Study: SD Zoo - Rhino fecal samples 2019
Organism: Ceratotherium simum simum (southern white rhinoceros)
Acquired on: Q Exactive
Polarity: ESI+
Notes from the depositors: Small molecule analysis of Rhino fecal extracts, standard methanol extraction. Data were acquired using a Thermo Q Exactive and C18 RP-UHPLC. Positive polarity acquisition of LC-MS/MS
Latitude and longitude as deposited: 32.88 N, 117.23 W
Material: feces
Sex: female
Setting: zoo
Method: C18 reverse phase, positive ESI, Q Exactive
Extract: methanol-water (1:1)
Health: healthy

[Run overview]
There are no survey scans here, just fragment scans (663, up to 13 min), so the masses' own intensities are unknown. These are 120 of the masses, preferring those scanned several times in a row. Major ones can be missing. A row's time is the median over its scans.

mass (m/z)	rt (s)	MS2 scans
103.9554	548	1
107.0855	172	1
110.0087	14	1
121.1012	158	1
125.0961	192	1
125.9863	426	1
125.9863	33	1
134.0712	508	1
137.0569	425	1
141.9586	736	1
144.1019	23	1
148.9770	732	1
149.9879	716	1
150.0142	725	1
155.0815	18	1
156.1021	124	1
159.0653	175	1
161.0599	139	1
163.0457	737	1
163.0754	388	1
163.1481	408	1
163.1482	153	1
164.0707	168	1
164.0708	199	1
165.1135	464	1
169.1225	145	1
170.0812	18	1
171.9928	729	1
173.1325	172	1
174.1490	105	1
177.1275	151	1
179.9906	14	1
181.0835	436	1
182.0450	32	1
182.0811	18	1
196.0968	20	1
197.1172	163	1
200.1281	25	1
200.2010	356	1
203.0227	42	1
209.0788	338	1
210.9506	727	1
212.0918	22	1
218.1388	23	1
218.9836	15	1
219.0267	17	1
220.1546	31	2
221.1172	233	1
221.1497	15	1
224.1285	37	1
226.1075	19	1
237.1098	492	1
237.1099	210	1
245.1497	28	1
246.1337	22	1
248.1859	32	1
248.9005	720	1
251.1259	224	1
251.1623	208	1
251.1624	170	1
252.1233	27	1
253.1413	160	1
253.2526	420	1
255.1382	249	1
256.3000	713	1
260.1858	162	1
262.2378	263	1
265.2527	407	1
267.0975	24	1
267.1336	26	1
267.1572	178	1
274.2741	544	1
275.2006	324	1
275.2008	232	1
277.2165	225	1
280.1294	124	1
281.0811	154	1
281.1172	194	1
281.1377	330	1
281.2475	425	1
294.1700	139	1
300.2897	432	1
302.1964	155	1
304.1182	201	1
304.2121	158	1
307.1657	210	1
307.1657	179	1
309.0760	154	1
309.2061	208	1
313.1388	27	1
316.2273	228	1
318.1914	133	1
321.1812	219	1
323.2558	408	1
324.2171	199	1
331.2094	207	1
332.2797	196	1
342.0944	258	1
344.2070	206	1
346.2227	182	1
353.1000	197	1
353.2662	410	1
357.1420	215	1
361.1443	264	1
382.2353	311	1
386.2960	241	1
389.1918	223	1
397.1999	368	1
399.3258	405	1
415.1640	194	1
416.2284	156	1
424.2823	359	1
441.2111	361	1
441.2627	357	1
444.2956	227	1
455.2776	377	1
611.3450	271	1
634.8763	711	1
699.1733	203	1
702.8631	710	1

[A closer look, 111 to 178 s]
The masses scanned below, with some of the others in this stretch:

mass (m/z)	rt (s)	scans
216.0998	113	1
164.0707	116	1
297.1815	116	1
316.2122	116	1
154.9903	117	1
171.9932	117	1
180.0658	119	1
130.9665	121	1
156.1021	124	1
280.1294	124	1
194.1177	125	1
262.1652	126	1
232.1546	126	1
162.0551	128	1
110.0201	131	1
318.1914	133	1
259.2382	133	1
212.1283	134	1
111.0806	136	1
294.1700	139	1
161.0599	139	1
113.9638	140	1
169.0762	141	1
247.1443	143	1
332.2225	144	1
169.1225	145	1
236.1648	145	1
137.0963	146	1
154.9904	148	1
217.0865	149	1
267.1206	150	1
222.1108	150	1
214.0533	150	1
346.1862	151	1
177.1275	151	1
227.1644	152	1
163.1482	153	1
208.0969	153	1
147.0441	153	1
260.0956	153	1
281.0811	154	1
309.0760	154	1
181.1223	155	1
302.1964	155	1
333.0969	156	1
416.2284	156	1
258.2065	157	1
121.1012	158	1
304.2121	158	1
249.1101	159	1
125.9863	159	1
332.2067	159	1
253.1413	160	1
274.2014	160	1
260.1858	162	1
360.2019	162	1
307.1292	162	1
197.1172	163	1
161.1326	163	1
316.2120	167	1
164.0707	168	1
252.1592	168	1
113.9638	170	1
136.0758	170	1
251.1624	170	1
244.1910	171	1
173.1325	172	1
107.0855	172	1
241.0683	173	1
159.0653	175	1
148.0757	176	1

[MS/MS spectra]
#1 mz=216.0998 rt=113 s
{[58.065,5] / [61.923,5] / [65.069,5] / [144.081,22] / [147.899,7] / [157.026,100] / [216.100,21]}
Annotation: Ion formula C11H15NNaO2+; adduct and structure open. This scan alone may not settle the call.
Peak formulas, by exact mass:
  m/z 58.065 C3H8N+
  m/z 144.081 C10H10N+
  m/z 157.026 C8H6NaO2+ (C3H9N lost)
  m/z 216.100 C11H15NNaO2+ (precursor)

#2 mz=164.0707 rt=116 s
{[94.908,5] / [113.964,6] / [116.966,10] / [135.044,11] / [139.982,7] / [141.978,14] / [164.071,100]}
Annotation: Ion formula C9H10NO2+; adduct and structure open. This scan alone may not settle the call.

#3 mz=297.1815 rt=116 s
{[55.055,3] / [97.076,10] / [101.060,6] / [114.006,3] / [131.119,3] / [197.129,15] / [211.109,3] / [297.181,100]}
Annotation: Ion formula probably C15H25N2O4+. This scan alone may not settle the call.
Peak formulas, by exact mass:
  m/z 55.055 C4H7+
  m/z 97.076 C5H9N2+
  m/z 101.060 C5H9O2+
  m/z 114.006 C3H2N2O3+•
  m/z 131.119 C6H15N2O+
  m/z 197.129 C10H17N2O2+
  m/z 211.109 C10H15N2O3+ (C5H10O lost)
  m/z 297.181 C15H25N2O4+ (precursor)

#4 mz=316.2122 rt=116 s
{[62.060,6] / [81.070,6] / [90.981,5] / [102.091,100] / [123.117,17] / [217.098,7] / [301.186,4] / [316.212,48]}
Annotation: Ion C16H30NO5+, likely [M+H]+ of C16H29NO5; structure open.
Peak formulas, by exact mass:
  m/z 62.060 C2H8NO+
  m/z 81.070 C6H9+
  m/z 102.091 C5H12NO+
  m/z 123.117 C9H15+
  m/z 316.212 C16H30NO5+ (precursor)
Chance of each structure for C16H29NO5 [M+H]+:
  COC(=O)CCC(=O)OCCN1C(C)(C)CC(O)CC1(C)C (11%)
  CC1(C)CC(OC(=O)CCCC(=O)O)CC(C)(C)N1CCO (in silico) (3%)
  COC(=O)CCC(=O)OC1CC(C)(C)N(CCO)C(C)(C)C1 (in silico) (3%)
  not listed (83%)

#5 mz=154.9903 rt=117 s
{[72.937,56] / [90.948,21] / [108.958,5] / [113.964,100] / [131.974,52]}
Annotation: Likely inorganic or metal-containing ion.

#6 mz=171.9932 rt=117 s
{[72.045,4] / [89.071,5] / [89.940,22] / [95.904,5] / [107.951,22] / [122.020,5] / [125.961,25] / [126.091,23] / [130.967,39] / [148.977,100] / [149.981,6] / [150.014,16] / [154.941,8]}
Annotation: Likely inorganic or metal-containing ion.

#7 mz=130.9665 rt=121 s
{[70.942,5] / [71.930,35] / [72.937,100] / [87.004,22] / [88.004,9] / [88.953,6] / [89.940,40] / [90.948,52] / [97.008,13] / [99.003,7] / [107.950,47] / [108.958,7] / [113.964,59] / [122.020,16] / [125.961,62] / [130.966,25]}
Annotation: Likely inorganic or metal-containing ion.

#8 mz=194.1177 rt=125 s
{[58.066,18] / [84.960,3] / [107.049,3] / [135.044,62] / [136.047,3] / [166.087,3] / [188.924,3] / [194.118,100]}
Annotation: Tentatively (4-carboxyphenyl)methyl-trimethylazanium, C[N+](C)(C)Cc1ccc(C(=O)O)cc1 (C11H16NO2, [M]+).
Peak formulas, by exact mass:
  m/z 58.066 C3H8N+
  m/z 107.049 C7H7O+ (C4H9NO lost)
  m/z 135.044 C8H7O2+ (C3H9N lost)
  m/z 166.087 C9H12NO2+ (C2H4 lost)
  m/z 194.118 C11H16NO2+ (precursor)
Chance of each structure for C11H16NO2 [M]+:
  (4-carboxyphenyl)methyl-trimethylazanium, C[N+](C)(C)Cc1ccc(C(=O)O)cc1 (57%)
  (3-carboxyphenyl)methyl-trimethylazanium, C[N+](C)(C)Cc1cccc(C(=O)O)c1 (6%)
  not listed (37%)

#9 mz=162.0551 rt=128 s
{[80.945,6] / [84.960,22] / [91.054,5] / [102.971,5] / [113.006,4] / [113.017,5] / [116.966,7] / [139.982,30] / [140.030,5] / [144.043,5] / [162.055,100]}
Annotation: Likely magnesium adduct ion: MgC3H12N3OS+.

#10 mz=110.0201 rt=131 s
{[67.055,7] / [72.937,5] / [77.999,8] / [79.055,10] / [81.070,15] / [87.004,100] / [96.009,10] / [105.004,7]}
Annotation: Likely inorganic or metal-containing ion. This scan alone may not settle the call.

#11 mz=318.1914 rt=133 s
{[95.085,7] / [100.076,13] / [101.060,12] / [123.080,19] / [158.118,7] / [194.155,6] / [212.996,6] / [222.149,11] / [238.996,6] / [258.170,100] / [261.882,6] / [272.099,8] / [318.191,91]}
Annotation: Ion formula probably C15H28NO6+.
Peak formulas, by exact mass:
  m/z 95.085 C7H11+
  m/z 100.076 C5H10NO+
  m/z 101.060 C5H9O2+
  m/z 123.080 C8H11O+
  m/z 158.118 C8H16NO2+
  m/z 194.155 C12H20NO+
  m/z 222.149 C13H20NO2+
  m/z 258.170 C13H24NO4+ (C2H4O2 lost)
  m/z 318.191 C15H28NO6+ (precursor)

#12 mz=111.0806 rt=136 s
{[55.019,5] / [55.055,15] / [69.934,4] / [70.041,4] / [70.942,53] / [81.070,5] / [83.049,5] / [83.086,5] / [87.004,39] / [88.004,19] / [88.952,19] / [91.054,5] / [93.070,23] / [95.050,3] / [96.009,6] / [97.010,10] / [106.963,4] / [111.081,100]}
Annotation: Ion formula C7H11O+; adduct and structure open.

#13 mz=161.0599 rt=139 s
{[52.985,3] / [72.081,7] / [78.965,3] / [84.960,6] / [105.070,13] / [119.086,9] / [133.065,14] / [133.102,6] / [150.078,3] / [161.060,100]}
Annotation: Ion formula C10H9O2+; adduct and structure open.

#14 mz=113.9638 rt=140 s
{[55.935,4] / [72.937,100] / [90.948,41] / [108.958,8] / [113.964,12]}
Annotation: Likely iron adduct ion: FeC2H4NO+.

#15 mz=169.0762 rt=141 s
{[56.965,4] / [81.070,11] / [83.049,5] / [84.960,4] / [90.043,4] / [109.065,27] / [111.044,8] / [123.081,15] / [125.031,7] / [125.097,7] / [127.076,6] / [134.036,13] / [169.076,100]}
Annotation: Small ions: 81.070 C6H9+. Formula: undetermined. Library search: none.

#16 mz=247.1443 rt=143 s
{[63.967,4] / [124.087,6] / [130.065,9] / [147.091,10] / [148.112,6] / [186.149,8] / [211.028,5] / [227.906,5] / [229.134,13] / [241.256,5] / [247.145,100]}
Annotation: Ion formula C14H19N2O2+; adduct and structure open. This scan alone may not settle the call.
Peak formulas, by exact mass:
  m/z 130.065 C9H8N+
  m/z 147.091 C9H11N2+
  m/z 148.112 C10H14N+ (C4H5NO2 lost)
  m/z 229.134 C14H17N2O+ (H2O lost)
  m/z 247.145 C14H19N2O2+ (precursor)

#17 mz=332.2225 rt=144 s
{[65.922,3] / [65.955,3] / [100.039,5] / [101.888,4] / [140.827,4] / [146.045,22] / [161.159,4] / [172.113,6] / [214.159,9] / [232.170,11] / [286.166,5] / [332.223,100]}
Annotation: Ion formula probably C20H30NO3+. This scan alone may not settle the call.

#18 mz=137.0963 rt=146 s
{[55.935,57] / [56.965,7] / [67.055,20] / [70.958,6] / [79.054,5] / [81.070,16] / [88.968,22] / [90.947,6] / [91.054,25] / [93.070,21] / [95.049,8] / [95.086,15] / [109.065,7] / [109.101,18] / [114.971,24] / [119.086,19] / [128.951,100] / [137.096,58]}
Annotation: Ion formula C9H13O+; adduct and structure open.

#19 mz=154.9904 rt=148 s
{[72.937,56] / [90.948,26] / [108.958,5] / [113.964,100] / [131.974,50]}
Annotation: Likely inorganic or metal-containing ion.

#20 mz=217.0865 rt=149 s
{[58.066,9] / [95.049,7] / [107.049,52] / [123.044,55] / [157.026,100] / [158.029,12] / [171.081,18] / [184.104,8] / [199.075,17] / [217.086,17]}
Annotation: Ion formula probably C13H13O3+.
Peak formulas, by exact mass:
  m/z 95.049 C6H7O+
  m/z 107.049 C7H7O+
  m/z 123.044 C7H7O2+ (C6H6O lost)
  m/z 171.081 C12H11O+ (CH2O2 lost)
  m/z 199.075 C13H11O2+ (H2O lost)
  m/z 217.086 C13H13O3+ (precursor)

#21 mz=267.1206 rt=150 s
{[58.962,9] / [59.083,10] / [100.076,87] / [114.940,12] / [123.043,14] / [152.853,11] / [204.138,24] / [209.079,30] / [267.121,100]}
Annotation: Ion formula probably C12H20NaO5+. Another ion of the same compound would help confirm this.

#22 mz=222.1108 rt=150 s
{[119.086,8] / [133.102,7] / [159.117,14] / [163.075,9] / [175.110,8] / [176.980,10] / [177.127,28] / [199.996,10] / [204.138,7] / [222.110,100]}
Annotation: Ion formula probably C10H17NNaO3+. Another ion of the same compound would help confirm this.

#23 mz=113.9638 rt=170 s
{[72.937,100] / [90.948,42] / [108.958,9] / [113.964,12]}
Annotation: Likely iron adduct ion: FeC2H4NO+.

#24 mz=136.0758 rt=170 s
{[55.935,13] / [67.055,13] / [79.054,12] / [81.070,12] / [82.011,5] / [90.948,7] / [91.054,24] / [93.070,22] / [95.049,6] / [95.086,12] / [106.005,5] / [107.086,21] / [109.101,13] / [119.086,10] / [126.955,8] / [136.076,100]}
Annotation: Ion formula C8H10NO+; adduct and structure open.

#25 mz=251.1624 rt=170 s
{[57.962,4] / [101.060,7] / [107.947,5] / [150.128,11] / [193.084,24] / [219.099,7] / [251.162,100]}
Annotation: Ion C13H24NaO3+, likely [M+Na]+ of C13H24O3; structure open. This scan alone may not settle the call.
Peak formulas, by exact mass:
  m/z 101.060 C5H9O2+
  m/z 193.084 C9H14NaO3+ (C4H10 lost)
  m/z 251.162 C13H24NaO3+ (precursor)
Chance of each structure for C13H24O3 [M+Na]+:
  menthyl lactate, CC1CCC(C(C)C)C(OC(=O)C(C)O)C1 (24%)
  not listed (76%)

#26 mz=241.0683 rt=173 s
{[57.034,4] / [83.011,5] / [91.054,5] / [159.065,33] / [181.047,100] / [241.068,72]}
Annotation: [M+Na]+ of C9H14O6, probably triacetin, CC(=O)OCC(COC(C)=O)OC(C)=O. Likely class: Glycerolipids.
Peak formulas, by exact mass:
  m/z 57.034 C3H5O+
  m/z 83.011 C2H4NaO2+
  m/z 91.054 C7H7+
  m/z 159.065 C7H11O4+ (C2H3NaO2 lost)
  m/z 181.047 C7H10NaO4+ (C2H4O2 lost)
  m/z 241.068 C9H14NaO6+ (precursor)
Chance of each structure for C9H14O6 [M+Na]+:
  triacetin, CC(=O)OCC(COC(C)=O)OC(C)=O (89%)
  not listed (11%)

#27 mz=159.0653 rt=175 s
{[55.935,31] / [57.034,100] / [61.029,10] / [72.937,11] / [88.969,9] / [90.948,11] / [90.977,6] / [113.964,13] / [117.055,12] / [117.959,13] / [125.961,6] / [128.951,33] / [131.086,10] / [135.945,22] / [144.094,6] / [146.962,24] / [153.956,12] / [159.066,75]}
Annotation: Ion formula probably C7H11O4+. Possibly formed in the source.

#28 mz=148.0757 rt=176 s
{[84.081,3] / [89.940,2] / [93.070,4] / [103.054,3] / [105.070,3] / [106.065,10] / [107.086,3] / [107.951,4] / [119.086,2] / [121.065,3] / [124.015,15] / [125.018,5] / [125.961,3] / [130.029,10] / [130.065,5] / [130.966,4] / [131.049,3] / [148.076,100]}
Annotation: Ion formula C9H10NO+; adduct and structure open.

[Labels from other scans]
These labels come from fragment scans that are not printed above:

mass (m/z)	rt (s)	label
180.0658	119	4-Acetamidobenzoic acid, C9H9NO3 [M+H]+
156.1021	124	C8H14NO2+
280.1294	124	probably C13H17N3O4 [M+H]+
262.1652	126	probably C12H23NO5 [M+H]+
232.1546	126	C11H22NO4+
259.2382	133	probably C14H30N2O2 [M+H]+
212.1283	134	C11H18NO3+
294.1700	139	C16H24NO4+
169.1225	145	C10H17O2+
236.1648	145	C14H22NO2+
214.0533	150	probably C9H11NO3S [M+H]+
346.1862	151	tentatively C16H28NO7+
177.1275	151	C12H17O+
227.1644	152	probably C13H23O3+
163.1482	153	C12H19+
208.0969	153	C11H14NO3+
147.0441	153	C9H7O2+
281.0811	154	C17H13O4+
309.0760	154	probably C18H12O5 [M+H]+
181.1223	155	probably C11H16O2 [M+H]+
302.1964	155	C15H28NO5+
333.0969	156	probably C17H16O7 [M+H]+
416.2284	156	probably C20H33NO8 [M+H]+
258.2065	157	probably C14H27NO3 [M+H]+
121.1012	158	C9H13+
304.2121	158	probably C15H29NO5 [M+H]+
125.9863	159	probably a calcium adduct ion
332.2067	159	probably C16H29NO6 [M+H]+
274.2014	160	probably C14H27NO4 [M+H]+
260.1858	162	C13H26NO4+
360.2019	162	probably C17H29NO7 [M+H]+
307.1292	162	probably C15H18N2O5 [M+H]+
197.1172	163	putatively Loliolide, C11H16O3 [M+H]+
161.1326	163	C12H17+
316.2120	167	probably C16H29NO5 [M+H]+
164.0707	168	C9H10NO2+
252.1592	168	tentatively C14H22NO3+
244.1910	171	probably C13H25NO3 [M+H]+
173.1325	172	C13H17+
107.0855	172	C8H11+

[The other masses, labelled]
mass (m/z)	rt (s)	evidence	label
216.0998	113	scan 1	probably C11H15NNaO2+
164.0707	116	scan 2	probably C9H10NO2+
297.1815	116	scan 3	tentatively C15H25N2O4+
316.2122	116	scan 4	probably C16H29NO5 [M+H]+
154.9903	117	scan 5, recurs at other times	probably an inorganic or metal-containing ion (perhaps background, or a peak's tail)
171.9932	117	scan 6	probably an inorganic or metal-containing ion
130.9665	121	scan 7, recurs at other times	probably an inorganic or metal-containing ion (perhaps background, or a peak's tail)
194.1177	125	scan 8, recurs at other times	tentatively (4-carboxyphenyl)methyl-trimethylazanium, C11H16NO2 [M]+, usually a lab contaminant (perhaps background, or a peak's tail)
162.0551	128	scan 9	probably a magnesium adduct ion
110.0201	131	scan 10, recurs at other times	probably an inorganic or metal-containing ion (perhaps background, or a peak's tail)
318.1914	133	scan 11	tentatively C15H28NO6+
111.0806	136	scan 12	probably C7H11O+
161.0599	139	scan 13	probably C10H9O2+
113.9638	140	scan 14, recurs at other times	probably an iron adduct ion (perhaps background, or a peak's tail)
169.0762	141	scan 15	unknown
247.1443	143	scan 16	probably C14H19N2O2+
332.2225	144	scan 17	tentatively C20H30NO3+
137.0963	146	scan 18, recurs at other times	probably C9H13O+ (perhaps background, or a peak's tail)
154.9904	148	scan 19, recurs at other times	probably an inorganic or metal-containing ion (perhaps background, or a peak's tail)
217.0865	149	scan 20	tentatively C13H13O3+
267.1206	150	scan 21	tentatively C12H20NaO5+
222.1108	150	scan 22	tentatively C10H17NNaO3+
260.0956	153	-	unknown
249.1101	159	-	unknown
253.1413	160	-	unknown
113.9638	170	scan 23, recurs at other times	probably an iron adduct ion (perhaps background, or a peak's tail)
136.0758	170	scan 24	probably C8H10NO+
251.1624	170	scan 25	probably C13H24O3 [M+Na]+
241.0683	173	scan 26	likely triacetin, C9H14O6 [M+Na]+
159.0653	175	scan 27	tentatively C7H11O4+
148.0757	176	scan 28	probably C9H10NO+